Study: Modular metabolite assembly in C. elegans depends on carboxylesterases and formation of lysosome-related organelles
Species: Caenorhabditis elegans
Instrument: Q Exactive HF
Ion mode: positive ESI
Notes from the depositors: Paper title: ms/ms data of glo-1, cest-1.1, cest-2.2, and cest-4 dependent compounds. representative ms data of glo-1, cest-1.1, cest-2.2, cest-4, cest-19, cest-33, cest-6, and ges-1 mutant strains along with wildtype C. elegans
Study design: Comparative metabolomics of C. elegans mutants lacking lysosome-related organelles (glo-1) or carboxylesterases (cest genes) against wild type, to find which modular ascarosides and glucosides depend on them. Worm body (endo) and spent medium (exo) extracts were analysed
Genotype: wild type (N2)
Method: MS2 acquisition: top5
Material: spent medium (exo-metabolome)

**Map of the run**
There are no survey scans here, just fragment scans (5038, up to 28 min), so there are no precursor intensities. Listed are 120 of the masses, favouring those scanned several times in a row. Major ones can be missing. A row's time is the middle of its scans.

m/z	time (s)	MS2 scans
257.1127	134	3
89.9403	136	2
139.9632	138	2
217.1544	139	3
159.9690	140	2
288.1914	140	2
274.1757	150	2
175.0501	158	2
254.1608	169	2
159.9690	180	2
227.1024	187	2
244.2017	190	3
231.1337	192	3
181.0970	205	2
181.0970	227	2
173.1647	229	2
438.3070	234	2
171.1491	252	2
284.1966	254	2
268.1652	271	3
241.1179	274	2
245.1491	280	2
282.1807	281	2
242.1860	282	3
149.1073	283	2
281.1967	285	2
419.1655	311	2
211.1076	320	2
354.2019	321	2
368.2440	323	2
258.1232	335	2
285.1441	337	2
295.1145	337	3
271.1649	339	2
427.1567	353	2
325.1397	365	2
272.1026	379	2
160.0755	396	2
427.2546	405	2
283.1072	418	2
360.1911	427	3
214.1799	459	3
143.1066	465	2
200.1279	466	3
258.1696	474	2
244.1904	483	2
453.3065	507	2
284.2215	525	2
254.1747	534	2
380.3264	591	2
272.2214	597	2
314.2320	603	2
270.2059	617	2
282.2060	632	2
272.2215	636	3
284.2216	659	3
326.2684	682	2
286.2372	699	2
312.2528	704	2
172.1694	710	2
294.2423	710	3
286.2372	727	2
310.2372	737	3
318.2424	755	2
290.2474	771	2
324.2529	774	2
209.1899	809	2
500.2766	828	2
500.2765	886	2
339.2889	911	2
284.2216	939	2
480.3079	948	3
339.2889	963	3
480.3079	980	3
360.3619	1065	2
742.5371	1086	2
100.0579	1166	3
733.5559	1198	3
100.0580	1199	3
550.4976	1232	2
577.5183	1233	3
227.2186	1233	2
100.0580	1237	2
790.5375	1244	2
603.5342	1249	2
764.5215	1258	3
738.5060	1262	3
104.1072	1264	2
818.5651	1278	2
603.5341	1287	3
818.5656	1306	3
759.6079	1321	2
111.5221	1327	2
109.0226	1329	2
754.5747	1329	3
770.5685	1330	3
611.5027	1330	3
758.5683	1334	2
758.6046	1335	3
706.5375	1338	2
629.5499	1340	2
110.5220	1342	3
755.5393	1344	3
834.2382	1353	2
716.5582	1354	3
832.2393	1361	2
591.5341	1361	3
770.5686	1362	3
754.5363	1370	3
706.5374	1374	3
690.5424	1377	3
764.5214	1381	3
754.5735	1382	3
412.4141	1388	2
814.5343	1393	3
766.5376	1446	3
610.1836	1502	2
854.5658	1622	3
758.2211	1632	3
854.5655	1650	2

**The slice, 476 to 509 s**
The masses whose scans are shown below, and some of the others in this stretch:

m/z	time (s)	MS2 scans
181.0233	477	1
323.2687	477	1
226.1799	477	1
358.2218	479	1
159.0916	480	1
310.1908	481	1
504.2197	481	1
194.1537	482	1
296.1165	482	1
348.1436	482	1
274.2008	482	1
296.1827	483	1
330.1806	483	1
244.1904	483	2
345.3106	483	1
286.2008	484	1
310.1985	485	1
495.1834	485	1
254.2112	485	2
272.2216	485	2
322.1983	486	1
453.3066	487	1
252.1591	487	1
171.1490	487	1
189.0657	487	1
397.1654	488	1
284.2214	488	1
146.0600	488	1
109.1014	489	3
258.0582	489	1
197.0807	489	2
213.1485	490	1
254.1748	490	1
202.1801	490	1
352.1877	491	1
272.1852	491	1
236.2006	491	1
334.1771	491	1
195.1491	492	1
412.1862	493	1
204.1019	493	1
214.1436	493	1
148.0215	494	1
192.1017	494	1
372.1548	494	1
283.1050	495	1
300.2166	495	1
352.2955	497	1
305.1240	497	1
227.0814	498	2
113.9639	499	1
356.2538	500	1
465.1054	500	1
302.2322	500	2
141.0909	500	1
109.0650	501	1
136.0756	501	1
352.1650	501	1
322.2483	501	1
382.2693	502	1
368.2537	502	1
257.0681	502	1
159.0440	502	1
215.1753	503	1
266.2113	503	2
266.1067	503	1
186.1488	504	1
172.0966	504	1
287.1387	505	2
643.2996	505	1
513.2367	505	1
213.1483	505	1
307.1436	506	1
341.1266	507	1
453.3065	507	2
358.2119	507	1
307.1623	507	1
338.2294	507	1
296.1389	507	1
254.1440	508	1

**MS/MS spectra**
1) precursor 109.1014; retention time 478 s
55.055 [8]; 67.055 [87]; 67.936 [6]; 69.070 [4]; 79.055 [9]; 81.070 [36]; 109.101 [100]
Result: Composition C8H13+; not identified further. May be an in-source fragment.
Annotated peaks: 109.101 precursor; 81.070 C6H9+ loss of C2H4; 79.055 C6H7+ loss of C2H6; 69.070 C5H9+ loss of C3H4; 67.055 C5H7+ loss of C3H6; 55.055 C4H7+ loss of C4H6

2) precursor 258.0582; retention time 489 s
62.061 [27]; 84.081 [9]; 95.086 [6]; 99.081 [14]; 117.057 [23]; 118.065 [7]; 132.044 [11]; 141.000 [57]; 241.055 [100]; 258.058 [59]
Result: Likely formula C14H11NO2S ([M+H]+, ion C14H12NO2S+).
Annotated peaks: 258.058 precursor; 241.055 C14H11NOS+•; 141.000 C6H5O2S+; 132.044 C8H6NO+; 118.065 C8H8N+; 117.057 C8H7N+•
Possible structures for C14H11NO2S [M+H]+ (probability): O=S(c1ccc(O)cc1)c1c[nH]c2ccccc12 (in silico): 0.21; not listed: 0.79

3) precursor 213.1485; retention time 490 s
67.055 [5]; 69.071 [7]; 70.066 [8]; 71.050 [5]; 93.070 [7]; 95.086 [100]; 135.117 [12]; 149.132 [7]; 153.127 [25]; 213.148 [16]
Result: Composition C12H21O3+; not identified further.
Annotated peaks: 213.148 precursor; 153.127 C10H17O+ loss of C2H4O2; 149.132 C11H17+ loss of CH2O2 + H2O; 135.117 C10H15+ loss of C2H6O3; 95.086 C7H11+; 93.070 C7H9+; 71.050 C4H7O+; 69.071 C5H9+; 67.055 C5H7+

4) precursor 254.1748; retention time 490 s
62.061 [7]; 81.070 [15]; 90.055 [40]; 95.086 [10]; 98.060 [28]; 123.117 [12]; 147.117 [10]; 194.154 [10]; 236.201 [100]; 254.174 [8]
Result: Composition C14H24NO3+; not identified further.
Annotated peaks: 254.174 precursor; 194.154 C12H20NO+ loss of C2H4O2; 147.117 C11H15+; 123.117 C9H15+; 98.060 C5H8NO+; 95.086 C7H11+; 90.055 C3H8NO2+; 81.070 C6H9+; 62.061 C2H8NO+

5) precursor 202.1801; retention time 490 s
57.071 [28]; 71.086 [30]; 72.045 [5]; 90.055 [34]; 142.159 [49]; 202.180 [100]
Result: Likely formula C11H23NO2 ([M+H]+, ion C11H24NO2+).
Annotated peaks: 202.180 precursor; 142.159 C9H20N+ loss of C2H4O2; 90.055 C3H8NO2+; 72.045 C3H6NO+; 71.086 C5H11+; 57.071 C4H9+

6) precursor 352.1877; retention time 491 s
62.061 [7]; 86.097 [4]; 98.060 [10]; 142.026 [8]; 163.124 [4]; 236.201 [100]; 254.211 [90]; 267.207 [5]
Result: Ion formula probably C15H31NO6P+.

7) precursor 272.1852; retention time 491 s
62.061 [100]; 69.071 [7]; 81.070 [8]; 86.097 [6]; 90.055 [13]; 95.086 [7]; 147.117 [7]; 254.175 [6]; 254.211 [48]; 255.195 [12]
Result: Likely formula C14H25NO4 ([M+H]+, ion C14H26NO4+).
Annotated peaks: 254.175 C14H24NO3+ loss of H2O; 147.117 C11H15+; 95.086 C7H11+; 90.055 C3H8NO2+; 86.097 C5H12N+; 81.070 C6H9+; 69.071 C5H9+; 62.061 C2H8NO+

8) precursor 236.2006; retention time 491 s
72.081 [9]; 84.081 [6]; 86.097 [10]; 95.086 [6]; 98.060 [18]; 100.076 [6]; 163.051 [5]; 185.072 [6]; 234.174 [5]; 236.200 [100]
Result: Ion formula probably C15H26NO+.
Annotated peaks: 236.200 precursor; 100.076 C5H10NO+; 98.060 C5H8NO+; 95.086 C7H11+; 86.097 C5H12N+; 84.081 C5H10N+; 72.081 C4H10N+

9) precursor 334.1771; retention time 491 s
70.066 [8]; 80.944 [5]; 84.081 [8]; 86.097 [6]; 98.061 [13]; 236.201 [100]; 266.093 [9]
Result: Mass differences fit H3PO4 to 236.201. Ranked ion formulas (unconfirmed): C15H29NO5P+, score 0.59. The first would be C15H28NO5P as [M+H]+. Under C15H29NO5P+: fragments: 236.201 C15H26NO+, 98.061 C5H8NO+, 86.097 C5H12N+, 84.081 C5H10N+, 70.066 C4H8N+.

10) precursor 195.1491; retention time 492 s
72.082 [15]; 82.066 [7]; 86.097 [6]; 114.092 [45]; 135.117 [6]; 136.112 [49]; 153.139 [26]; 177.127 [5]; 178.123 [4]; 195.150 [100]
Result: Composition C11H19N2O+; not identified further.
Annotated peaks: 195.150 precursor; 178.123 C11H16NO+ loss of NH3; 153.139 C9H17N2+ loss of C2H2O; 136.112 C9H14N+ loss of C2H5NO; 135.117 C10H15+ loss of CH4N2O; 114.092 C6H12NO+ loss of C5H7N; 86.097 C5H12N+; 82.066 C5H8N+; 72.082 C4H10N+

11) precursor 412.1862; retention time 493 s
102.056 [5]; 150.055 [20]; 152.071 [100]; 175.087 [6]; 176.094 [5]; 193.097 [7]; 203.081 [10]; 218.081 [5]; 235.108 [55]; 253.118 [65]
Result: Ion formula probably C22H26N3O5+.
Annotated peaks: 253.118 C12H17N2O4+; 235.108 C12H15N2O3+; 218.081 C12H12NO3+; 193.097 C10H13N2O2+; 175.087 C10H11N2O+; 152.071 C8H10NO2+; 150.055 C8H8NO2+; 102.056 C4H8NO2+

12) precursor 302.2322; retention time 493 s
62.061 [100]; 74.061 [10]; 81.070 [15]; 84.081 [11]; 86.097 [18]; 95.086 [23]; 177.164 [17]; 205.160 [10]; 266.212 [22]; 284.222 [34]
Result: Likely formula C16H31NO4 ([M+H]+, ion C16H32NO4+).
Annotated peaks: 266.212 C16H28NO2+ loss of 2 H2O; 205.160 C14H21O+; 177.164 C13H21+; 95.086 C7H11+; 86.097 C5H12N+; 84.081 C5H10N+; 81.070 C6H9+; 74.061 C3H8NO+; 62.061 C2H8NO+

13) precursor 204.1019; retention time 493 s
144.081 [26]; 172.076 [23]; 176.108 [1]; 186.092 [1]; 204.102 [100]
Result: Composition C12H14NO2+; not identified further.
Annotated peaks: 204.102 precursor; 186.092 C12H12NO+ loss of H2O; 176.108 C11H14NO+ loss of CO; 172.076 C11H10NO+ loss of CH4O; 144.081 C10H10N+ loss of C2H4O2

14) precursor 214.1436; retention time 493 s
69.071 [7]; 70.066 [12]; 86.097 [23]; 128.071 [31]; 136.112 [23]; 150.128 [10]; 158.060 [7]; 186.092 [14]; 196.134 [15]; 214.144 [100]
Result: Likely formula C11H19NO3 ([M+H]+, ion C11H20NO3+).
Annotated peaks: 214.144 precursor; 196.134 C11H18NO2+ loss of H2O; 150.128 C10H16N+ loss of CH2O2 + H2O; 136.112 C9H14N+ loss of C2H6O3; 128.071 C6H10NO2+ loss of C5H10O; 86.097 C5H12N+; 70.066 C4H8N+; 69.071 C5H9+
Possible structures for C11H19NO3 [M+H]+ (probability): CC(=O)C(C=NC(CO)C(C)C)=C(C)O: 0.04; CC(=O)C(CCC(=O)O)NC1CCCC1 (in silico): 0.04; 6-(cyclopentylamino)-6-oxohexanoic acid, O=C(O)CCCCC(=O)NC1CCCC1: 0.03; CC(=O)CCC(NC1CCCC1)C(=O)O (in silico): 0.03; not listed: 0.86

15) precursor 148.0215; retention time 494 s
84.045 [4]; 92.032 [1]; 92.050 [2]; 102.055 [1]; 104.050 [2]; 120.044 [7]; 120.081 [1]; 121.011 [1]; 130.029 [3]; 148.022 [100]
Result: Mass differences fit HCN to 121.011.

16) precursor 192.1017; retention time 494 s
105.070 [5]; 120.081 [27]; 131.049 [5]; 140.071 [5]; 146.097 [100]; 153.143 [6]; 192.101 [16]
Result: Composition C11H14NO2+; not identified further.
Annotated peaks: 192.101 precursor; 146.097 C10H12N+ loss of CH2O2; 140.071 C7H10NO2+ loss of C4H4; 131.049 C9H7O+ loss of C2H7NO; 120.081 C8H10N+ loss of C3H4O2; 105.070 C8H9+ loss of C3H5NO2

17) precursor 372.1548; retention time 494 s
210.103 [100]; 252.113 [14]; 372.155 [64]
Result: Ion formula probably C19H22N3O5+.
Annotated peaks: 372.155 precursor; 210.103 C13H12N3+
Possible structures for C19H21N3O5 [M+H]+ (probability): Nc1ccc2cc3ccc(NC4OC(CO)C(O)C(O)C4O)cc3nc2c1: 0.35; not listed: 0.65

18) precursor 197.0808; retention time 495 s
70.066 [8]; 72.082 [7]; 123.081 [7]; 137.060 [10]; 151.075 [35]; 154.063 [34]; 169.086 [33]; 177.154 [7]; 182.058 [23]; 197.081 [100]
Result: Formula only (level 4): C10H12O4, [M+H]+.
Annotated peaks: 197.081 precursor; 182.058 C9H10O4+•; 169.086 C9H13O3+ loss of CO; 154.063 C8H10O3+•; 151.075 C9H11O2+ loss of CH2O2; 137.060 C8H9O2+ loss of C2H4O2; 123.081 C8H11O+ loss of C2H2O3

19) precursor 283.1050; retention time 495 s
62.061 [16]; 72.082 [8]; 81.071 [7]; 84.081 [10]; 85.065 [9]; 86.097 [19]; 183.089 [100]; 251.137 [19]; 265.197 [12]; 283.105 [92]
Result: Ion formula probably C14H16N2NaO3+.
Annotated peaks: 283.105 precursor; 183.089 C10H12N2Na+; 86.097 C5H12N+; 85.065 C5H9O+; 84.081 C5H10N+; 81.071 C6H9+; 72.082 C4H10N+; 62.061 C2H8NO+

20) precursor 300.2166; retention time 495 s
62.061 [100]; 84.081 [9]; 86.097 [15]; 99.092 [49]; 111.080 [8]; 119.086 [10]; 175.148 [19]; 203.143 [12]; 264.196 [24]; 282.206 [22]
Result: Ion formula probably C16H30NO4+.
Annotated peaks: 203.143 C14H19O+; 175.148 C13H19+; 119.086 C9H11+; 111.080 C7H11O+; 86.097 C5H12N+; 84.081 C5H10N+; 62.061 C2H8NO+

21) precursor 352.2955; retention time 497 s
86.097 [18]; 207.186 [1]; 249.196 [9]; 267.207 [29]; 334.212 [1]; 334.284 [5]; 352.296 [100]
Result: Composition C20H38N3O2+; not identified further.
Annotated peaks: 352.296 precursor; 267.207 C15H27N2O2+ loss of C5H11N; 207.186 C13H23N2+; 86.097 C5H12N+

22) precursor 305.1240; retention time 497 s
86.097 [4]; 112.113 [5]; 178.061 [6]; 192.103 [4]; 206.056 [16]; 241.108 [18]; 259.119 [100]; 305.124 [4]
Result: Likely formula C14H16N4O4 ([M+H]+, ion C14H17N4O4+).
Annotated peaks: 305.124 precursor; 259.119 C13H15N4O2+ loss of CH2O2; 206.056 C9H8N3O3+ loss of C5H9NO; 192.103 C11H14NO2+; 178.061 C8H8N3O2+; 86.097 C5H12N+
Possible structures for C14H16N4O4 [M+H]+ (probability): Cc1nc2ccc(C(=O)NC(C(=O)O)C(C)C)nc2c(=O)[nH]1 (in silico): 0.10; not listed: 0.90

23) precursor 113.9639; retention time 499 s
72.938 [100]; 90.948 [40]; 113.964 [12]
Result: Reads as iron adduct ion (FeC2H4NO+).

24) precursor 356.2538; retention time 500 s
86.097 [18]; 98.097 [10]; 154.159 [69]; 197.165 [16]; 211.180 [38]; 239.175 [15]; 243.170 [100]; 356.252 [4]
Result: Likely formula C18H33N3O4 ([M+H]+, ion C18H34N3O4+). Class: Carboxylic acids and derivatives.
Annotated peaks: 356.252 precursor; 243.170 C12H23N2O3+; 239.175 C13H23N2O2+; 211.180 C12H23N2O+; 197.165 C11H21N2O+; 154.159 C10H20N+; 98.097 C6H12N+; 86.097 C5H12N+

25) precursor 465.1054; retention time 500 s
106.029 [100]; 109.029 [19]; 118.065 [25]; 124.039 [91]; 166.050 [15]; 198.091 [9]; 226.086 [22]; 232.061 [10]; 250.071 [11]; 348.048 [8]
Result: Tentatively O=C(OCC1OC(n2ccc3ccccc32)C(O)C(OP(=O)(O)O)C1O)c1cccnc1 or a related isomer (C20H21N2O9P, [M+H]+). Class: Indoles and derivatives.
Annotated peaks: 348.048 C12H15NO9P+; 250.071 C12H12NO5+; 232.061 C12H10NO4+; 226.086 C14H12NO2+; 198.091 C13H12NO+; 166.050 C8H8NO3+; 124.039 C6H6NO2+; 118.065 C8H8N+; 109.029 C6H5O2+; 106.029 C6H4NO+
Possible structures for C20H21N2O9P [M+H]+ (probability): O=C(OCC1OC(n2ccc3ccccc32)C(O)C(OP(=O)(O)O)C1O)c1cccnc1: 0.40; not listed: 0.60

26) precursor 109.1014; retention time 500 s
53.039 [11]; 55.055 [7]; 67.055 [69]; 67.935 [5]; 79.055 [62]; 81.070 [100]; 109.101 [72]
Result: Composition C8H13+; not identified further.
Annotated peaks: 109.101 precursor; 81.070 C6H9+ loss of C2H4; 79.055 C6H7+ loss of C2H6; 67.055 C5H7+ loss of C3H6; 55.055 C4H7+ loss of C4H6; 53.039 C4H5+ loss of C4H8

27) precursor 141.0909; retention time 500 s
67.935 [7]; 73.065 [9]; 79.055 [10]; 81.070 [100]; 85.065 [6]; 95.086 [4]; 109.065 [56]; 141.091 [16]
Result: Composition C8H13O2+; not identified further.
Annotated peaks: 141.091 precursor; 109.065 C7H9O+ loss of CH4O; 95.086 C7H11+ loss of CH2O2; 85.065 C5H9O+ loss of C3H4O; 81.070 C6H9+ loss of C2H4O2; 79.055 C6H7+ loss of C2H6O2; 73.065 C4H9O+ loss of C4H4O

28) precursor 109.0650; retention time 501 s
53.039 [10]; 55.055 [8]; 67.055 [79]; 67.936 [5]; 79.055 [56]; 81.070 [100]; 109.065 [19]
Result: Composition C7H9O+; not identified further.
Annotated peaks: 109.065 precursor; 81.070 C6H9+ loss of CO; 79.055 C6H7+ loss of CH2O; 67.055 C5H7+ loss of C2H2O; 55.055 C4H7+ loss of C3H2O; 53.039 C4H5+ loss of C3H4O

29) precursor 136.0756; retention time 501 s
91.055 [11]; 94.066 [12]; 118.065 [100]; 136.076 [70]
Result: Composition C8H10NO+; not identified further.
Annotated peaks: 136.076 precursor; 118.065 C8H8N+ loss of H2O; 94.066 C6H8N+ loss of C2H2O; 91.055 C7H7+ loss of CH3NO

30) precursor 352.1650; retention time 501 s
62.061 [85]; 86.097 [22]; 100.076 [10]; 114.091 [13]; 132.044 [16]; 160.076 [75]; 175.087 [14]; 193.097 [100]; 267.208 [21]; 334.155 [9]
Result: Likely formula C20H21N3O3 ([M+H]+, ion C20H22N3O3+).
Annotated peaks: 334.155 C20H20N3O2+ loss of H2O; 193.097 C10H13N2O2+; 175.087 C10H11N2O+; 160.076 C10H10NO+; 132.044 C8H6NO+; 114.091 C6H12NO+; 100.076 C5H10NO+; 86.097 C5H12N+; 62.061 C2H8NO+

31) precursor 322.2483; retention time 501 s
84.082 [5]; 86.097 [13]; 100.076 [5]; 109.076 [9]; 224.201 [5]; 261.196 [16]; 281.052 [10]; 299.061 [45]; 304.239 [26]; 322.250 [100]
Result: Mass differences fit H2O to 304.239. Low-mass fragments fit 109.076 C6H9N2+, 100.076 C5H10NO+.

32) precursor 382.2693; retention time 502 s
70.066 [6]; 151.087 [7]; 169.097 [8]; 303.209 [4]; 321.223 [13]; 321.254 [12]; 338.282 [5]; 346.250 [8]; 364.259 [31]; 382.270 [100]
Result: Mass differences fit 2 H2O to 346.250, CO2 to 338.282. Low-mass fragments fit 151.087 C8H11N2O+, 70.066 C4H8N+.

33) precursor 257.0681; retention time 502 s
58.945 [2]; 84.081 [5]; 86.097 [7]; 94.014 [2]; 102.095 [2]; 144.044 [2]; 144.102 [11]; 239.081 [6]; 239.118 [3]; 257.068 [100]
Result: Low-mass fragments fit 86.097 C5H12N+, 84.081 C5H10N+.

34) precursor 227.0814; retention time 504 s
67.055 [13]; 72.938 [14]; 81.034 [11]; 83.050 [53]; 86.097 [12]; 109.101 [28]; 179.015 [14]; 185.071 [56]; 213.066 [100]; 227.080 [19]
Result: Tentatively COC(=O)c1nccc2c1[nH]c1ccccc12 or a related isomer (C13H10N2O2, [M+H]+).
Annotated peaks: 227.080 precursor; 213.066 C12H9N2O2+ loss of CH2; 185.071 C11H9N2O+ loss of C2H2O; 83.050 C5H7O+; 81.034 C5H5O+; 67.055 C5H7+
Possible structures for C13H10N2O2 [M+H]+ (probability): COC(=O)c1nccc2c1[nH]c1ccccc12: 0.43; methyl 9H-pyrido[3,4-b]indole-3-carboxylate, COC(=O)c1cc2c(cn1)[nH]c1ccccc12: 0.25; 1-Acetyl-8-hydroxy-beta-carboline, CC(=O)c1nccc2c1[nH]c1c(O)cccc12: 0.03; not listed: 0.29

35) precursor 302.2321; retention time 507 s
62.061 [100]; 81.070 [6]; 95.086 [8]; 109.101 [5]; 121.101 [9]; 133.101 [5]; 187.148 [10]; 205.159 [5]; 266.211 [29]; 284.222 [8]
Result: Likely formula C16H31NO4 ([M+H]+, ion C16H32NO4+).
Annotated peaks: 284.222 C16H30NO3+ loss of H2O; 205.159 C14H21O+; 187.148 C14H19+; 133.101 C10H13+; 121.101 C9H13+; 109.101 C8H13+; 95.086 C7H11+; 81.070 C6H9+; 62.061 C2H8NO+

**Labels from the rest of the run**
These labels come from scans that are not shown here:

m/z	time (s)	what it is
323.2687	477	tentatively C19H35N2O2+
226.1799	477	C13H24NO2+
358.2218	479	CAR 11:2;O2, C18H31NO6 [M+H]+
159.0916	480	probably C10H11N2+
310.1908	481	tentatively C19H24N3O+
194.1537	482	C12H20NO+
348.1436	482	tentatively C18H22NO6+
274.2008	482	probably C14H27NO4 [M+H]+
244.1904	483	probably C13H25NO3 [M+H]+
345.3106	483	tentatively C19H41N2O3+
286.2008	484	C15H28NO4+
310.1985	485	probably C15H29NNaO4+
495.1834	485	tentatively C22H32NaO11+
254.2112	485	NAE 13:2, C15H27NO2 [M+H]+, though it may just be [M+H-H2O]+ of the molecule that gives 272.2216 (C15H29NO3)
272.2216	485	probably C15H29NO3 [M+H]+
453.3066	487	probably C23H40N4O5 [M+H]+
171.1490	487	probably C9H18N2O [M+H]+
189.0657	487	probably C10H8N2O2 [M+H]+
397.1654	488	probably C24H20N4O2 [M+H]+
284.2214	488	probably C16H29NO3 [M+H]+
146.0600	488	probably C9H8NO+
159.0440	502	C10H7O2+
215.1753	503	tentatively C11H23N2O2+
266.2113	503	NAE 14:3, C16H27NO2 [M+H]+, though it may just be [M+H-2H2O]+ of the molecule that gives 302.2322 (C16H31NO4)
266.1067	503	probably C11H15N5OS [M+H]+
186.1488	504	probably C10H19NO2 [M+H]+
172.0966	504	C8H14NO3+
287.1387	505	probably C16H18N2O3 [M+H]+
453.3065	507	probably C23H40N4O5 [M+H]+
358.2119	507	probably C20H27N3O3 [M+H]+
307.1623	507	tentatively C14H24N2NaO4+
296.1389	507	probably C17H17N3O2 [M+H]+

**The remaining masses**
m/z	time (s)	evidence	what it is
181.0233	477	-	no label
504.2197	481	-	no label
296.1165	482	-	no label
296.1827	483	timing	probably [M+Na]+ of the molecule that gives 274.2008 (C14H27NO4)
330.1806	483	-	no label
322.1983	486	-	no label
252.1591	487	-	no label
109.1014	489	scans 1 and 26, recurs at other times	C8H13+ (perhaps background, or a peak's tail)
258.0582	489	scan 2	probably C14H11NO2S [M+H]+
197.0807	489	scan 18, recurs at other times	probably C10H12O4 [M+H]+ (perhaps background, or a peak's tail)
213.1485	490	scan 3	C12H21O3+
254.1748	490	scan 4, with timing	probably [M+H-H2O]+ of the molecule that gives 272.1852 (C14H25NO4)
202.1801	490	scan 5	probably C11H23NO2 [M+H]+
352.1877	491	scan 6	tentatively C15H31NO6P+
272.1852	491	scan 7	probably C14H25NO4 [M+H]+
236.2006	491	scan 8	tentatively C15H26NO+
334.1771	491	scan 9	no label
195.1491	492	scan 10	C11H19N2O+
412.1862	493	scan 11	tentatively C22H26N3O5+
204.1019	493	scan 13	C12H14NO2+
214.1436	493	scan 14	probably C11H19NO3 [M+H]+
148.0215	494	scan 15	no label
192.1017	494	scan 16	C11H14NO2+
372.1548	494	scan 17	tentatively C19H22N3O5+
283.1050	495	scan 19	tentatively C14H16N2NaO3+
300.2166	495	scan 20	tentatively C16H30NO4+
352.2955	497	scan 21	C20H38N3O2+
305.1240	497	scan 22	probably C14H16N4O4 [M+H]+
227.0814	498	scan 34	tentatively COC(=O)c1nccc2c1[nH]c1ccccc12 or an isomer, C13H10N2O2 [M+H]+
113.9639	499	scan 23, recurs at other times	probably an iron adduct ion (perhaps background, or a peak's tail)
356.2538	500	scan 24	probably C18H33N3O4 [M+H]+
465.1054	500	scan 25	tentatively O=C(OCC1OC(n2ccc3ccccc32)C(O)C(OP(=O)(O)O)C1O)c1cccnc1 or an isomer, C20H21N2O9P [M+H]+
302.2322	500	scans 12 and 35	probably C16H31NO4 [M+H]+
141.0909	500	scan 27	C8H13O2+
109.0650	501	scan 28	C7H9O+
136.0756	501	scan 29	C8H10NO+
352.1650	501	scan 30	probably C20H21N3O3 [M+H]+
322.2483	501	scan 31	no label
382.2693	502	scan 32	no label
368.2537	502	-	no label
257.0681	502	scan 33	no label
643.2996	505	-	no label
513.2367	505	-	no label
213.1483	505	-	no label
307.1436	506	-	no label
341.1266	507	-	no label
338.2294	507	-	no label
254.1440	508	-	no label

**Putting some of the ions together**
- At 482 s, 2 masses probably come from one molecule, C14H27NO4: 274.2008 [M+H]+ and 296.1827 [M+Na]+.
- At 491 s, 2 masses probably come from one molecule, C14H25NO4: 272.1852 [M+H]+ and 254.1748 [M+H-H2O]+.